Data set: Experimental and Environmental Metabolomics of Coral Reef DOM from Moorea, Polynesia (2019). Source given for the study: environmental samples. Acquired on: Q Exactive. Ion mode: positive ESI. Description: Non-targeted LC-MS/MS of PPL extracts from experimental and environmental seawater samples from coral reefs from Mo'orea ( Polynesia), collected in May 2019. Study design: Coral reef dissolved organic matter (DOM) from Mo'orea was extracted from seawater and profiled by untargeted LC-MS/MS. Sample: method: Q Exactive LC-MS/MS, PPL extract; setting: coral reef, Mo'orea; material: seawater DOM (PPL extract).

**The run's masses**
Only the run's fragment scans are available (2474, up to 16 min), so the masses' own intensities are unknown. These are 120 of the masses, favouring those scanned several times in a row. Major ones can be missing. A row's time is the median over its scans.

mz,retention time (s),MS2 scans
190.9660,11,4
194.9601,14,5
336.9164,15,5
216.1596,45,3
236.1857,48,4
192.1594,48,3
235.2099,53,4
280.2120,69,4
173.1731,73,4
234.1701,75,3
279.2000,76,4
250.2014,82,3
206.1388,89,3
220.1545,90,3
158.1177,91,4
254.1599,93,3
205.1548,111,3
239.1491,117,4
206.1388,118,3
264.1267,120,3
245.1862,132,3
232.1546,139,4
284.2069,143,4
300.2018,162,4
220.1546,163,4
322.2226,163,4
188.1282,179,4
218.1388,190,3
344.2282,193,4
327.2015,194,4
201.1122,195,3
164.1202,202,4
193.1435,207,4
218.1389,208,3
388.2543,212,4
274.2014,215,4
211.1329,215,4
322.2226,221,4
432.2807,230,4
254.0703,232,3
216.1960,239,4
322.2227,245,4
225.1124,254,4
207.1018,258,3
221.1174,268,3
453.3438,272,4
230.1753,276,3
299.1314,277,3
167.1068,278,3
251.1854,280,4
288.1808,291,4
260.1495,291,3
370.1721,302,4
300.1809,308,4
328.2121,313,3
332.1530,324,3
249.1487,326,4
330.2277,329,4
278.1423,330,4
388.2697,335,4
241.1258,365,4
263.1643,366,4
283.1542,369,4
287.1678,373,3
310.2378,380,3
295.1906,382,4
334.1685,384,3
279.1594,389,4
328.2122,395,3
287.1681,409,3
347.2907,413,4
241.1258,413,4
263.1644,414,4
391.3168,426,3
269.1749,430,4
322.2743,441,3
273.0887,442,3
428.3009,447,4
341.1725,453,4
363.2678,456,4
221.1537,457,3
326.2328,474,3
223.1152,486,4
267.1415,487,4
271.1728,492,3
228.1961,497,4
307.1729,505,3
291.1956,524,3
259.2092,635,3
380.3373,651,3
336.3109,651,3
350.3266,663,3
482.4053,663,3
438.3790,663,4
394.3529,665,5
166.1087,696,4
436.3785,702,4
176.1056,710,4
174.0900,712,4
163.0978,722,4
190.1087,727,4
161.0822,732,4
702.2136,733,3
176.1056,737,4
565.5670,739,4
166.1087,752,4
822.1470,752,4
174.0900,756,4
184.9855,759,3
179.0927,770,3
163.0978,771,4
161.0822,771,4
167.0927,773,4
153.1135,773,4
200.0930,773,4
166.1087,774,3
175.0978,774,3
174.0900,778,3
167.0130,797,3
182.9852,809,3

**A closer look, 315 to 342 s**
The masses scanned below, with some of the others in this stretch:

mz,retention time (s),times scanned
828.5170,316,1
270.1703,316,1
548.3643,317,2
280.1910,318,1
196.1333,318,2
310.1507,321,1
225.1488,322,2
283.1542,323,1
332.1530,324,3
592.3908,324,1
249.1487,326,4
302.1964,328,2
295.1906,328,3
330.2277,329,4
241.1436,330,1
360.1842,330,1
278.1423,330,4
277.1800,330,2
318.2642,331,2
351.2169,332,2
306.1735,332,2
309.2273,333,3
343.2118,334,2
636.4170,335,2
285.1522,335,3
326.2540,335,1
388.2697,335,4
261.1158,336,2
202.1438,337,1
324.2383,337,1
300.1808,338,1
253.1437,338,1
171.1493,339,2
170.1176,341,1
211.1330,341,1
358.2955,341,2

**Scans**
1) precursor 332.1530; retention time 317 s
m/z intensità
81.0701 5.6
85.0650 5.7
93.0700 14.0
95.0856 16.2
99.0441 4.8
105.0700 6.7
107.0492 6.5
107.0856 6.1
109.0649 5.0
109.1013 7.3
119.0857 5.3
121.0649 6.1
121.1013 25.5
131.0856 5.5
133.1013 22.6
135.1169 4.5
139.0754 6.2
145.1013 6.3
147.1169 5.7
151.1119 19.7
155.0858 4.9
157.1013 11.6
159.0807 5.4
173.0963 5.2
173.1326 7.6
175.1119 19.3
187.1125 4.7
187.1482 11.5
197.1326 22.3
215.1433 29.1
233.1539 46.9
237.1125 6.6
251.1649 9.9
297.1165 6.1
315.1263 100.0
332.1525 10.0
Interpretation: Likely formula C15H22O5S ([M+NH4]+, ion C15H26NO5S+). Estimated probability 0.86.
Peaks:
- 81.0701: C6H9+
- 85.0650: C5H9O+
- 93.0700: C7H9+
- 95.0856: C7H11+
- 99.0441: C5H7O2+
- 105.0700: C8H9+
- 107.0492: C7H7O+
- 107.0856: C8H11+
- 109.0649: C7H9O+
- 109.1013: C8H13+
- 119.0857: C9H11+
- 121.0649: C8H9O+
- 121.1013: C9H13+
- 131.0856: C10H11+
- 133.1013: C10H13+ loss of C5H13NO5S
- 135.1169: C10H15+ loss of C5H11NO5S
- 139.0754: C8H11O2+ loss of C7H15NO3S
- 145.1013: C11H13+
- 147.1169: C11H15+ loss of C4H11NO5S
- 151.1119: C10H15O+ loss of C5H11NO4S
- 155.0858: C12H11+
- 157.1013: C12H13+
- 159.0807: C11H11O+
- 173.0963: C12H13O+
- 173.1326: C13H17+
- 175.1119: C12H15O+
- 187.1125: C13H15O+
- 187.1482: C14H19+
- 233.1539: C15H21O2+
- 237.1125: C13H17O4+
- 251.1649: C15H23O3+ loss of H3NO2S
- 297.1165: C15H21O4S+ loss of H2O + NH3
- 315.1263: C15H23O5S+ loss of NH3
- 332.1525: C15H26NO5S+ (precursor)

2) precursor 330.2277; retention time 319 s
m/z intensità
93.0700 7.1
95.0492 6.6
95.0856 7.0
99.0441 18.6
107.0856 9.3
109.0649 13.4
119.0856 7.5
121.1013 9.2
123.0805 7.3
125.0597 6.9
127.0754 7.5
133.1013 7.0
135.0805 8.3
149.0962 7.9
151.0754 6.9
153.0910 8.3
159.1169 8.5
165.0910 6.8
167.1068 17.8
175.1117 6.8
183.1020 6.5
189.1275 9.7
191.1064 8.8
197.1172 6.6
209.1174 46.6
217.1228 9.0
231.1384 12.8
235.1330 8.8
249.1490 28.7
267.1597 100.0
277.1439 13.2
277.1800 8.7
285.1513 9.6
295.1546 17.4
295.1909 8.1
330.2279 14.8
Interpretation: Likely formula C17H28O5 ([M+NH4]+, ion C17H32NO5+). Estimated probability 0.81.
Structure candidates for C17H28O5 [M+NH4]+, most likely first:
- Arteether, CCOC1OC2OC3(C)CCC4C(C)CCC(C1C)C24OO3 (0.22)
- none of these (0.78)
Peaks:
- 93.0700: C7H9+
- 95.0492: C6H7O+
- 95.0856: C7H11+
- 99.0441: C5H7O2+
- 107.0856: C8H11+
- 109.0649: C7H9O+
- 119.0856: C9H11+
- 121.1013: C9H13+
- 123.0805: C8H11O+
- 125.0597: C7H9O2+
- 127.0754: C7H11O2+
- 133.1013: C10H13+
- 135.0805: C9H11O+
- 149.0962: C10H13O+
- 151.0754: C9H11O2+
- 153.0910: C9H13O2+ loss of C8H19NO3
- 159.1169: C12H15+
- 165.0910: C10H13O2+
- 167.1068: C10H15O2+ loss of C7H17NO3
- 175.1117: C12H15O+
- 183.1020: C10H15O3+ loss of C7H17NO2
- 197.1172: C11H17O3+ loss of C6H15NO2
- 217.1228: C14H17O2+
- 231.1384: C15H19O2+
- 235.1330: C14H19O3+
- 249.1490: C15H21O3+
- 267.1597: C15H23O4+
- 277.1800: C17H25O3+ loss of 2 H2O + NH3
- 295.1909: C17H27O4+ loss of H2O + NH3
- 330.2279: C17H32NO5+ (precursor)

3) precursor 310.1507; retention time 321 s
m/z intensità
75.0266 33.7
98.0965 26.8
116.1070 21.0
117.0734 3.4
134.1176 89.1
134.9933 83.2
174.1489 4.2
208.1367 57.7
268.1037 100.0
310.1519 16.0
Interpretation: Neutral losses: C3H6 to 268.1037, C6H8O6 to 134.1176. Low-mass fragments fit 134.1176 C6H16NO2+, 116.1070 C6H14NO+, 98.0965 C6H12N+. Tentative formulas, best first: C13H28NO3S2+ 0.19.

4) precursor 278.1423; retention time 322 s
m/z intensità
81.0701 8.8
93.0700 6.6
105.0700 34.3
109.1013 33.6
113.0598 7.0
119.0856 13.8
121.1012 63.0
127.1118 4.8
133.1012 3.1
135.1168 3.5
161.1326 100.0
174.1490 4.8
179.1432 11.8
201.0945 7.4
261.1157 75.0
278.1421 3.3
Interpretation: Likely formula C12H20O4S ([M+NH4]+, ion C12H24NO4S+). Estimated probability 0.87.
Peaks:
- 81.0701: C6H9+ loss of C6H15NO4S
- 93.0700: C7H9+
- 105.0700: C8H9+
- 109.1013: C8H13+ loss of C4H11NO4S
- 113.0598: C6H9O2+ loss of C6H15NO2S
- 119.0856: C9H11+
- 121.1012: C9H13+
- 127.1118: C8H15O+ loss of C4H9NO3S
- 174.1490: C9H20NO2+ loss of C3H4O2S
- 179.1432: C12H19O+
- 201.0945: C10H17O2S+ loss of C2H7NO2
- 261.1157: C12H21O4S+ loss of NH3
- 278.1421: C12H24NO4S+ (precursor)

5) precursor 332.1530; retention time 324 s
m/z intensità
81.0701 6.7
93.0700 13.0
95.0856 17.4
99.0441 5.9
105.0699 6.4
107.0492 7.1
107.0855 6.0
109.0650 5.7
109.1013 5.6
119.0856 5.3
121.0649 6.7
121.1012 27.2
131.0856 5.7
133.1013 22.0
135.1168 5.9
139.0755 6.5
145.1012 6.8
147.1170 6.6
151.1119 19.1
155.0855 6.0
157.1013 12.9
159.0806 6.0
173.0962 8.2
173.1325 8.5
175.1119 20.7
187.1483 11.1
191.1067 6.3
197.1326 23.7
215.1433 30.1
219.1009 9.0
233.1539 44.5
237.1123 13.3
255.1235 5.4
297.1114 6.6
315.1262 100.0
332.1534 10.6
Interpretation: Likely formula C15H22O5S ([M+NH4]+, ion C15H26NO5S+). Estimated probability 0.86.
Peaks:
- 81.0701: C6H9+
- 93.0700: C7H9+
- 95.0856: C7H11+
- 99.0441: C5H7O2+
- 105.0699: C8H9+
- 107.0492: C7H7O+
- 107.0855: C8H11+
- 109.0650: C7H9O+
- 109.1013: C8H13+
- 119.0856: C9H11+
- 121.0649: C8H9O+
- 121.1012: C9H13+
- 131.0856: C10H11+
- 133.1013: C10H13+ loss of C5H13NO5S
- 135.1168: C10H15+ loss of C5H11NO5S
- 139.0755: C8H11O2+ loss of C7H15NO3S
- 145.1012: C11H13+
- 147.1170: C11H15+ loss of C4H11NO5S
- 151.1119: C10H15O+ loss of C5H11NO4S
- 155.0855: C12H11+
- 157.1013: C12H13+
- 159.0806: C11H11O+
- 173.0962: C12H13O+
- 173.1325: C13H17+
- 175.1119: C12H15O+
- 187.1483: C14H19+
- 191.1067: C12H15O2+
- 219.1009: C13H15O3+
- 233.1539: C15H21O2+
- 237.1123: C13H17O4+
- 255.1235: C13H19O5+ loss of C2H7NS
- 315.1262: C15H23O5S+ loss of NH3
- 332.1534: C15H26NO5S+ (precursor)

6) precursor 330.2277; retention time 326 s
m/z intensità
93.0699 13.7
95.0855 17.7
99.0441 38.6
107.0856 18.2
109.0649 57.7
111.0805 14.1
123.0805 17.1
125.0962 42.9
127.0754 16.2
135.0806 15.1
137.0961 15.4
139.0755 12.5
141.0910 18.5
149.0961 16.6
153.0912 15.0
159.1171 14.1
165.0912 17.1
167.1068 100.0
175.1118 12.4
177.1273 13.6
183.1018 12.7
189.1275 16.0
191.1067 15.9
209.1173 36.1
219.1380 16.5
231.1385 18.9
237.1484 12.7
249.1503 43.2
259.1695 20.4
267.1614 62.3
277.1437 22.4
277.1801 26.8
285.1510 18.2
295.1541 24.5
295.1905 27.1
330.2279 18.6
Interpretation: Likely formula C17H28O5 ([M+NH4]+, ion C17H32NO5+). Estimated probability 0.87.
Peaks:
- 93.0699: C7H9+
- 95.0855: C7H11+
- 99.0441: C5H7O2+
- 107.0856: C8H11+
- 109.0649: C7H9O+
- 111.0805: C7H11O+
- 123.0805: C8H11O+
- 125.0962: C8H13O+
- 127.0754: C7H11O2+
- 135.0806: C9H11O+
- 137.0961: C9H13O+ loss of C8H19NO4
- 139.0755: C8H11O2+ loss of C9H21NO3
- 141.0910: C8H13O2+ loss of C9H19NO3
- 149.0961: C10H13O+
- 153.0912: C9H13O2+ loss of C8H19NO3
- 159.1171: C12H15+
- 165.0912: C10H13O2+
- 167.1068: C10H15O2+ loss of C7H17NO3
- 175.1118: C12H15O+
- 177.1273: C12H17O+
- 183.1018: C10H15O3+ loss of C7H17NO2
- 219.1380: C14H19O2+
- 231.1385: C15H19O2+
- 237.1484: C14H21O3+
- 259.1695: C17H23O2+
- 277.1801: C17H25O3+ loss of 2 H2O + NH3
- 295.1905: C17H27O4+ loss of H2O + NH3
- 330.2279: C17H32NO5+ (precursor)

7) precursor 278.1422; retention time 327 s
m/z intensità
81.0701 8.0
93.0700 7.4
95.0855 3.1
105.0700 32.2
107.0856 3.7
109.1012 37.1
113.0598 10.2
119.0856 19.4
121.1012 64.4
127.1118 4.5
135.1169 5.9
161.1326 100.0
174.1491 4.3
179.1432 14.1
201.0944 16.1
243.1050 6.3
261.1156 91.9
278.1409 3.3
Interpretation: Likely formula C12H20O4S ([M+NH4]+, ion C12H24NO4S+). Estimated probability 0.87.
Peaks:
- 81.0701: C6H9+ loss of C6H15NO4S
- 93.0700: C7H9+
- 105.0700: C8H9+
- 109.1012: C8H13+ loss of C4H11NO4S
- 113.0598: C6H9O2+ loss of C6H15NO2S
- 119.0856: C9H11+
- 121.1012: C9H13+
- 127.1118: C8H15O+ loss of C4H9NO3S
- 135.1169: C10H15+
- 174.1491: C9H20NO2+ loss of C3H4O2S
- 179.1432: C12H19O+
- 201.0944: C10H17O2S+ loss of C2H7NO2
- 243.1050: C12H19O3S+ loss of H2O + NH3
- 261.1156: C12H21O4S+ loss of NH3
- 278.1409: C12H24NO4S+ (precursor)

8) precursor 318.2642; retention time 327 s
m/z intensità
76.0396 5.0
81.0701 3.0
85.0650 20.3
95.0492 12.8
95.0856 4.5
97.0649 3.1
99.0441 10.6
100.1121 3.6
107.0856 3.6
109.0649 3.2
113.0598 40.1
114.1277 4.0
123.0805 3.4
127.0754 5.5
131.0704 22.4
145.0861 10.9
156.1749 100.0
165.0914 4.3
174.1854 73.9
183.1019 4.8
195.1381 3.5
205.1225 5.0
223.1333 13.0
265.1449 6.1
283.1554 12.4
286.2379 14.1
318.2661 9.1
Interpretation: Likely formula C17H35NO4 ([M+H]+, ion C17H36NO4+). Estimated probability 0.72.
Peaks:
- 76.0396: C2H6NO2+
- 85.0650: C5H9O+
- 95.0492: C6H7O+
- 95.0856: C7H11+
- 99.0441: C5H7O2+
- 113.0598: C6H9O2+
- 114.1277: C7H16N+
- 127.0754: C7H11O2+
- 131.0704: C6H11O3+ loss of C11H25NO
- 145.0861: C7H13O3+ loss of C10H23NO
- 156.1749: C10H22N+ loss of C7H14O4
- 165.0914: C10H13O2+
- 174.1854: C10H24NO+ loss of C7H12O3
- 286.2379: C16H32NO3+ loss of CH4O
- 318.2661: C17H36NO4+ (precursor)

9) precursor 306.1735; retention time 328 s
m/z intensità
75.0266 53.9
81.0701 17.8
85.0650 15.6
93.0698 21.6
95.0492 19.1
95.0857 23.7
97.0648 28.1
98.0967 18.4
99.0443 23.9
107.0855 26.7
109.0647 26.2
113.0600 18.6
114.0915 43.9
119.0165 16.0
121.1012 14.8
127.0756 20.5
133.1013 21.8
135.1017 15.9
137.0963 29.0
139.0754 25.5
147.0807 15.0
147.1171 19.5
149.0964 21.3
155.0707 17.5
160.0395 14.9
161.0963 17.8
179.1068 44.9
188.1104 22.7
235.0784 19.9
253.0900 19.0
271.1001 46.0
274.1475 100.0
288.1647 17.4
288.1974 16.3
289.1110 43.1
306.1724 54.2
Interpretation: Ion formula probably C14H28NO4S+. Estimated probability 0.72.
Peaks:
- 75.0266: C3H7S+
- 81.0701: C6H9+
- 85.0650: C5H9O+
- 93.0698: C7H9+
- 95.0492: C6H7O+
- 95.0857: C7H11+
- 97.0648: C6H9O+
- 98.0967: C6H12N+
- 99.0443: C5H7O2+
- 107.0855: C8H11+
- 109.0647: C7H9O+
- 113.0600: C6H9O2+ loss of C8H19NO2S
- 114.0915: C6H12NO+ loss of C8H16O3S
- 119.0165: C4H7O2S+ loss of C10H21NO2
- 121.1012: C9H13+
- 127.0756: C7H11O2+ loss of C7H17NO2S
- 133.1013: C10H13+
- 135.1017: C6H15O3+ loss of C8H13NOS
- 137.0963: C9H13O+
- 139.0754: C8H11O2+
- 147.0807: C10H11O+
- 147.1171: C11H15+
- 149.0964: C10H13O+
- 155.0707: C8H11O3+
- 161.0963: C11H13O+
- 179.1068: C11H15O2+
- 188.1104: C9H18NOS+ loss of C5H10O3
- 274.1475: C13H24NO3S+ loss of CH4O
- 306.1724: C14H28NO4S+ (precursor)

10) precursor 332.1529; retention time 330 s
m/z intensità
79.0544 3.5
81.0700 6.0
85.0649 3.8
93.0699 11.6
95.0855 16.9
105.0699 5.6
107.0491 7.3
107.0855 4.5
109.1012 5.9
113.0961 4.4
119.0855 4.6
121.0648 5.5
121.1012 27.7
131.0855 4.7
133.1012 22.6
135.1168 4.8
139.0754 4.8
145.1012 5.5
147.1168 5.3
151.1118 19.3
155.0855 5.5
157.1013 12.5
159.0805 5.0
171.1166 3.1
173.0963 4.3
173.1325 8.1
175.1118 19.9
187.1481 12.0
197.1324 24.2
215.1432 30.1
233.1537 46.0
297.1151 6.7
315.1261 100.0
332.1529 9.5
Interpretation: Likely formula C15H22O5S ([M+NH4]+, ion C15H26NO5S+). Estimated probability 0.86.
Peaks:
- 81.0700: C6H9+
- 93.0699: C7H9+
- 95.0855: C7H11+
- 105.0699: C8H9+
- 107.0491: C7H7O+
- 107.0855: C8H11+
- 109.1012: C8H13+
- 113.0961: C7H13O+
- 119.0855: C9H11+
- 121.0648: C8H9O+
- 121.1012: C9H13+
- 131.0855: C10H11+
- 133.1012: C10H13+ loss of C5H13NO5S
- 135.1168: C10H15+ loss of C5H11NO5S
- 139.0754: C8H11O2+ loss of C7H15NO3S
- 145.1012: C11H13+
- 147.1168: C11H15+ loss of C4H11NO5S
- 151.1118: C10H15O+ loss of C5H11NO4S
- 155.0855: C12H11+
- 157.1013: C12H13+
- 159.0805: C11H11O+
- 173.0963: C12H13O+
- 173.1325: C13H17+
- 175.1118: C12H15O+
- 187.1481: C14H19+
- 233.1537: C15H21O2+
- 297.1151: C15H21O4S+ loss of H2O + NH3
- 315.1261: C15H23O5S+ loss of NH3
- 332.1529: C15H26NO5S+ (precursor)

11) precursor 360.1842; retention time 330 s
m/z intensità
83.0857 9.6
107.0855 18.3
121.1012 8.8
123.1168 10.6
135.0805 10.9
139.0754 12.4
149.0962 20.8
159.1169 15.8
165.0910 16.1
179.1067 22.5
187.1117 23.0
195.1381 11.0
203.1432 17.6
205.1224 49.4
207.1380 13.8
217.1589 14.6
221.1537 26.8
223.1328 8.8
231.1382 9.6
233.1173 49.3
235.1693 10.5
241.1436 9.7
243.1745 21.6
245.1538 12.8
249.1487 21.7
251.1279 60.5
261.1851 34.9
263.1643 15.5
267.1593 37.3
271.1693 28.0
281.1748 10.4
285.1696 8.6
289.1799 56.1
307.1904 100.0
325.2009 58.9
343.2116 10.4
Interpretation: Low-mass fragments fit 159.1169 C12H15+, 149.0962 C10H13O+, 135.0805 C9H11O+, 123.1168 C9H15+, 121.1012 C9H13+, 107.0855 C8H11+, 83.0857 C6H11+.

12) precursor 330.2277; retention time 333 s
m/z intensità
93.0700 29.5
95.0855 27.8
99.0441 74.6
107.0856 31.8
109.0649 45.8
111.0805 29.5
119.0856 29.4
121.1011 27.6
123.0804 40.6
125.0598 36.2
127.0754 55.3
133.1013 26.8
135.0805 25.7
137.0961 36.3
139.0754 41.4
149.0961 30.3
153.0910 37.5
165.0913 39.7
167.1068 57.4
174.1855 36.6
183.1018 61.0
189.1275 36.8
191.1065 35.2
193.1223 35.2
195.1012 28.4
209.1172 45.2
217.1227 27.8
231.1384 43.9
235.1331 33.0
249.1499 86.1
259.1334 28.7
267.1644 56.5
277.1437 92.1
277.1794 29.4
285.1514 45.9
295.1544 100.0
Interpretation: Ion formula probably C17H32NO5+. Estimated probability 0.88.
Peaks:
- 93.0700: C7H9+
- 95.0855: C7H11+
- 99.0441: C5H7O2+
- 107.0856: C8H11+
- 109.0649: C7H9O+
- 111.0805: C7H11O+
- 119.0856: C9H11+
- 121.1011: C9H13+
- 123.0804: C8H11O+
- 125.0598: C7H9O2+
- 127.0754: C7H11O2+
- 133.1013: C10H13+
- 135.0805: C9H11O+
- 137.0961: C9H13O+ loss of C8H19NO4
- 139.0754: C8H11O2+ loss of C9H21NO3
- 149.0961: C10H13O+
- 153.0910: C9H13O2+ loss of C8H19NO3
- 165.0913: C10H13O2+
- 167.1068: C10H15O2+ loss of C7H17NO3
- 174.1855: C10H24NO+ loss of C7H8O4
- 183.1018: C10H15O3+ loss of C7H17NO2
- 217.1227: C14H17O2+
- 231.1384: C15H19O2+
- 235.1331: C14H19O3+
- 277.1794: C17H25O3+ loss of 2 H2O + NH3

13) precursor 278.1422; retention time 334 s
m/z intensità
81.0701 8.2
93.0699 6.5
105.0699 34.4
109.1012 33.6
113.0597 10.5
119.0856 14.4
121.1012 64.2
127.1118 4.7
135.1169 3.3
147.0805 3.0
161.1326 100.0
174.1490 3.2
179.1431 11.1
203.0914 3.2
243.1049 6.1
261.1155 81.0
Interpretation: Likely formula C12H20O4S ([M+NH4]+, ion C12H24NO4S+). Estimated probability 0.87.
Peaks:
- 81.0701: C6H9+ loss of C6H15NO4S
- 93.0699: C7H9+
- 105.0699: C8H9+
- 109.1012: C8H13+ loss of C4H11NO4S
- 113.0597: C6H9O2+ loss of C6H15NO2S
- 119.0856: C9H11+
- 121.1012: C9H13+
- 127.1118: C8H15O+ loss of C4H9NO3S
- 179.1431: C12H19O+
- 243.1049: C12H19O3S+ loss of H2O + NH3
- 261.1155: C12H21O4S+ loss of NH3

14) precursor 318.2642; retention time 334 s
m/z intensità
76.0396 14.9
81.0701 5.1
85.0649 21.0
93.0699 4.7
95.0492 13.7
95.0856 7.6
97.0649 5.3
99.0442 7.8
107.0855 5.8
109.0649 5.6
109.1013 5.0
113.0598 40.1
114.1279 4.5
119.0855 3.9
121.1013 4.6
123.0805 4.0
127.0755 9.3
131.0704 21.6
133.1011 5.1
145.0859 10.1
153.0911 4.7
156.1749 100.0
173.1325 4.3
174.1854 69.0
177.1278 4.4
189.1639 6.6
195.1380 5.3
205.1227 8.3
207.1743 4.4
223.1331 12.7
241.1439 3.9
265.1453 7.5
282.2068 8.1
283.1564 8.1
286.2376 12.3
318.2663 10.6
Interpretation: Likely formula C17H35NO4 ([M+H]+, ion C17H36NO4+). Estimated probability 0.72.
Peaks:
- 76.0396: C2H6NO2+
- 81.0701: C6H9+
- 85.0649: C5H9O+
- 93.0699: C7H9+
- 95.0492: C6H7O+
- 95.0856: C7H11+
- 97.0649: C6H9O+
- 99.0442: C5H7O2+
- 107.0855: C8H11+
- 109.0649: C7H9O+
- 109.1013: C8H13+
- 113.0598: C6H9O2+
- 114.1279: C7H16N+
- 121.1013: C9H13+
- 123.0805: C8H11O+
- 127.0755: C7H11O2+
- 131.0704: C6H11O3+ loss of C11H25NO
- 133.1011: C10H13+
- 145.0859: C7H13O3+ loss of C10H23NO
- 153.0911: C9H13O2+
- 156.1749: C10H22N+ loss of C7H14O4
- 173.1325: C13H17+
- 174.1854: C10H24NO+ loss of C7H12O3
- 189.1639: C14H21+
- 207.1743: C14H23O+
- 286.2376: C16H32NO3+ loss of CH4O
- 318.2663: C17H36NO4+ (precursor)

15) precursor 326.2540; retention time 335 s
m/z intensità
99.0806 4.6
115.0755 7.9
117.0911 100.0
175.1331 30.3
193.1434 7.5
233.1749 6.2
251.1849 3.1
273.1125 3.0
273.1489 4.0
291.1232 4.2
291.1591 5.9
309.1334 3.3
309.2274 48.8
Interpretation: [M+NH4]+ of C15H32O6; a weak lead is PPG (5), CC(O)COC(C)COC(C)COC(C)COC(C)CO or something close to it. Estimated probability 0.55.
Structure candidates for C15H32O6 [M+NH4]+, most likely first:
- PPG (5), CC(O)COC(C)COC(C)COC(C)COC(C)CO (0.32)
- OCCCOCCCOCCCOCCCOCCCO (0.22)
- CC(O)COCC(C)OCC(C)OCC(C)OCC(C)O (in silico) (0.06)
- CC(O)COC(C)COCC(C)OCC(C)OCC(C)O (0.04)
- CC(O)COCC(C)OC(C)COCC(C)OC(C)CO (0.03)
- none of these (0.33)
Peaks:
- 99.0806: C6H11O+
- 115.0755: C6H11O2+
- 117.0911: C6H13O2+
- 175.1331: C9H19O3+
- 193.1434: C9H21O4+ loss of C6H15NO2
- 233.1749: C12H25O4+
- 309.2274: C15H33O6+ loss of NH3

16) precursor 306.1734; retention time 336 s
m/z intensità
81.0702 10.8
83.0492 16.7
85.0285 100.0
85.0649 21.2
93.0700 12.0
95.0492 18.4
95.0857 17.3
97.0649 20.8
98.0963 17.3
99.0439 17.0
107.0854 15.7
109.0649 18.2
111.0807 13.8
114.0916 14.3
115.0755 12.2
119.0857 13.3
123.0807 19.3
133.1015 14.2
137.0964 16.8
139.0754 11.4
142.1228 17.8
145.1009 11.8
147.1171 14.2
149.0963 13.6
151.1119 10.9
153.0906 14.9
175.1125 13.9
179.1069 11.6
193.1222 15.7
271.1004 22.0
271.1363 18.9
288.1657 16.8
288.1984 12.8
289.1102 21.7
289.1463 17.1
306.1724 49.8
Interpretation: Ion formula probably C14H28NO4S+. Estimated probability 0.63.
Peaks:
- 81.0702: C6H9+
- 83.0492: C5H7O+
- 85.0285: C4H5O2+
- 85.0649: C5H9O+
- 93.0700: C7H9+
- 95.0492: C6H7O+
- 95.0857: C7H11+
- 97.0649: C6H9O+
- 98.0963: C6H12N+
- 99.0439: C5H7O2+
- 107.0854: C8H11+
- 109.0649: C7H9O+
- 111.0807: C7H11O+ loss of C7H17NO3S
- 114.0916: C6H12NO+ loss of C8H16O3S
- 115.0755: C6H11O2+ loss of C8H17NO2S
- 119.0857: C9H11+
- 123.0807: C8H11O+
- 133.1015: C10H13+
- 137.0964: C9H13O+
- 139.0754: C8H11O2+
- 142.1228: C8H16NO+ loss of C6H12O3S
- 145.1009: C11H13+
- 147.1171: C11H15+
- 149.0963: C10H13O+
- 151.1119: C10H15O+
- 153.0906: C9H13O2+
- 175.1125: C12H15O+
- 179.1069: C11H15O2+
- 193.1222: C12H17O2+
- 271.1363: C14H23O3S+ loss of H2O + NH3
- 289.1463: C14H25O4S+ loss of NH3
- 306.1724: C14H28NO4S+ (precursor)

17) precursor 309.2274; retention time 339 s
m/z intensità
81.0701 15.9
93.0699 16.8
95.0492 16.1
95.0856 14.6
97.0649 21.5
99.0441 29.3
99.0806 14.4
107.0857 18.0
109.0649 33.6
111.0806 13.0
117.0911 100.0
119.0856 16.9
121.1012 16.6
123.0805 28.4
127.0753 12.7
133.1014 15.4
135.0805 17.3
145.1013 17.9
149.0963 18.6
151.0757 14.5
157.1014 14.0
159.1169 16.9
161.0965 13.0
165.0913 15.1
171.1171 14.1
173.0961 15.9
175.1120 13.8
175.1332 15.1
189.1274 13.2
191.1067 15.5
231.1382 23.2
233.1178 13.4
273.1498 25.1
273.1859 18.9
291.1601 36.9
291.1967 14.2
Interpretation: Appears at about the same time as scan 15, and the two masses fit one molecule, C15H32O6, as [M+NH4]+ there and [M+H]+ here. That would make the ion C15H33O6+.
Structure candidates for C15H32O6 [M+H]+, most likely first:
- PPG (5), CC(O)COC(C)COC(C)COC(C)COC(C)CO (0.17)
- none of these (0.83)
Peaks:
- 81.0701: C6H9+
- 93.0699: C7H9+
- 95.0492: C6H7O+
- 95.0856: C7H11+
- 97.0649: C6H9O+
- 99.0441: C5H7O2+
- 99.0806: C6H11O+
- 107.0857: C8H11+
- 109.0649: C7H9O+
- 111.0806: C7H11O+
- 117.0911: C6H13O2+ loss of C9H20O4
- 119.0856: C9H11+
- 121.1012: C9H13+
- 123.0805: C8H11O+
- 127.0753: C7H11O2+
- 133.1014: C10H13+
- 135.0805: C9H11O+
- 145.1013: C11H13+
- 149.0963: C10H13O+
- 151.0757: C9H11O2+
- 157.1014: C12H13+
- 159.1169: C12H15+
- 161.0965: C11H13O+
- 165.0913: C10H13O2+
- 175.1332: C9H19O3+ loss of C6H14O3

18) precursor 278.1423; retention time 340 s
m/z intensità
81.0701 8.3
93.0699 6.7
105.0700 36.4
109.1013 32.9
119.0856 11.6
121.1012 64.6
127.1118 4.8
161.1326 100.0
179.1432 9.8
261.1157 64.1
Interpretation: Likely formula C12H20O4S ([M+NH4]+, ion C12H24NO4S+). Estimated probability 0.87.
Peaks:
- 81.0701: C6H9+ loss of C6H15NO4S
- 93.0699: C7H9+
- 105.0700: C8H9+
- 109.1013: C8H13+ loss of C4H11NO4S
- 119.0856: C9H11+
- 121.1012: C9H13+
- 127.1118: C8H15O+ loss of C4H9NO3S
- 179.1432: C12H19O+
- 261.1157: C12H21O4S+ loss of NH3

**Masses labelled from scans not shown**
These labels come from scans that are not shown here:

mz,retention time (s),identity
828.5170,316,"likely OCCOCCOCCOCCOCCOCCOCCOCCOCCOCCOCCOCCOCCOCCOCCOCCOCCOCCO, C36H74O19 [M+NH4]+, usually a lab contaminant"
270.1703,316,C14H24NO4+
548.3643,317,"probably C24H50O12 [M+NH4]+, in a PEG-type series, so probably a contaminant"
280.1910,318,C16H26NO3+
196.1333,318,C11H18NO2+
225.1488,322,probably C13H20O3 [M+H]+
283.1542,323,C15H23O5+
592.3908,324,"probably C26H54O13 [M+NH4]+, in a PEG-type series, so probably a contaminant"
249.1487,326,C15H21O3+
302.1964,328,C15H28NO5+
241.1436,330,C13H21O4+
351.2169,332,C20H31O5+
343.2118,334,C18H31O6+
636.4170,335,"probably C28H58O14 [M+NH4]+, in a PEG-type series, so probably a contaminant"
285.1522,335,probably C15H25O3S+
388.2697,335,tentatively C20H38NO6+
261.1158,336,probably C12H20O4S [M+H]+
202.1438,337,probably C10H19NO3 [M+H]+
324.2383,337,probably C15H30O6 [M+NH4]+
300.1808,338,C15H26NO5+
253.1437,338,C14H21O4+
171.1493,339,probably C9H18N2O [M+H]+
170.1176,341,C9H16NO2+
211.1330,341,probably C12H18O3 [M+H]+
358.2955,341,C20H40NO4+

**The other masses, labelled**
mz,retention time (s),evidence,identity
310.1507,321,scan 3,unlabelled
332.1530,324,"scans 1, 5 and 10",probably C15H22O5S [M+NH4]+
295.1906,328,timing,probably [M+H-H2O]+ of the molecule that gives 330.2277 (C17H28O5)
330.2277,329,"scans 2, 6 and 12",probably C17H28O5 [M+NH4]+
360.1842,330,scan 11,unlabelled
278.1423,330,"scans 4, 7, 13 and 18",probably C12H20O4S [M+NH4]+
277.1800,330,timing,probably [M+H-2H2O]+ of the molecule that gives 330.2277 (C17H28O5)
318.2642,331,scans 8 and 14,probably C17H35NO4 [M+H]+
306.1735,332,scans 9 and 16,tentatively C14H28NO4S+
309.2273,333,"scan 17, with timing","probably [M+H]+ of the molecule that gives 326.2540 (tentatively PPG (5) or an isomer), usually a lab contaminant"
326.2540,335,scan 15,"tentatively PPG (5) or an isomer, C15H32O6 [M+NH4]+, usually a lab contaminant"

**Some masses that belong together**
- At 329 s, 3 masses probably come from one molecule, C17H28O5: 330.2277 [M+NH4]+, 295.1906 [M+H-H2O]+ and 277.1800 [M+H-2H2O]+.
- At 335 s, 2 masses probably come from one molecule, tentatively PPG (5) or an isomer (C15H32O6), usually a lab contaminant: 326.2540 [M+NH4]+ and 309.2273 [M+H]+.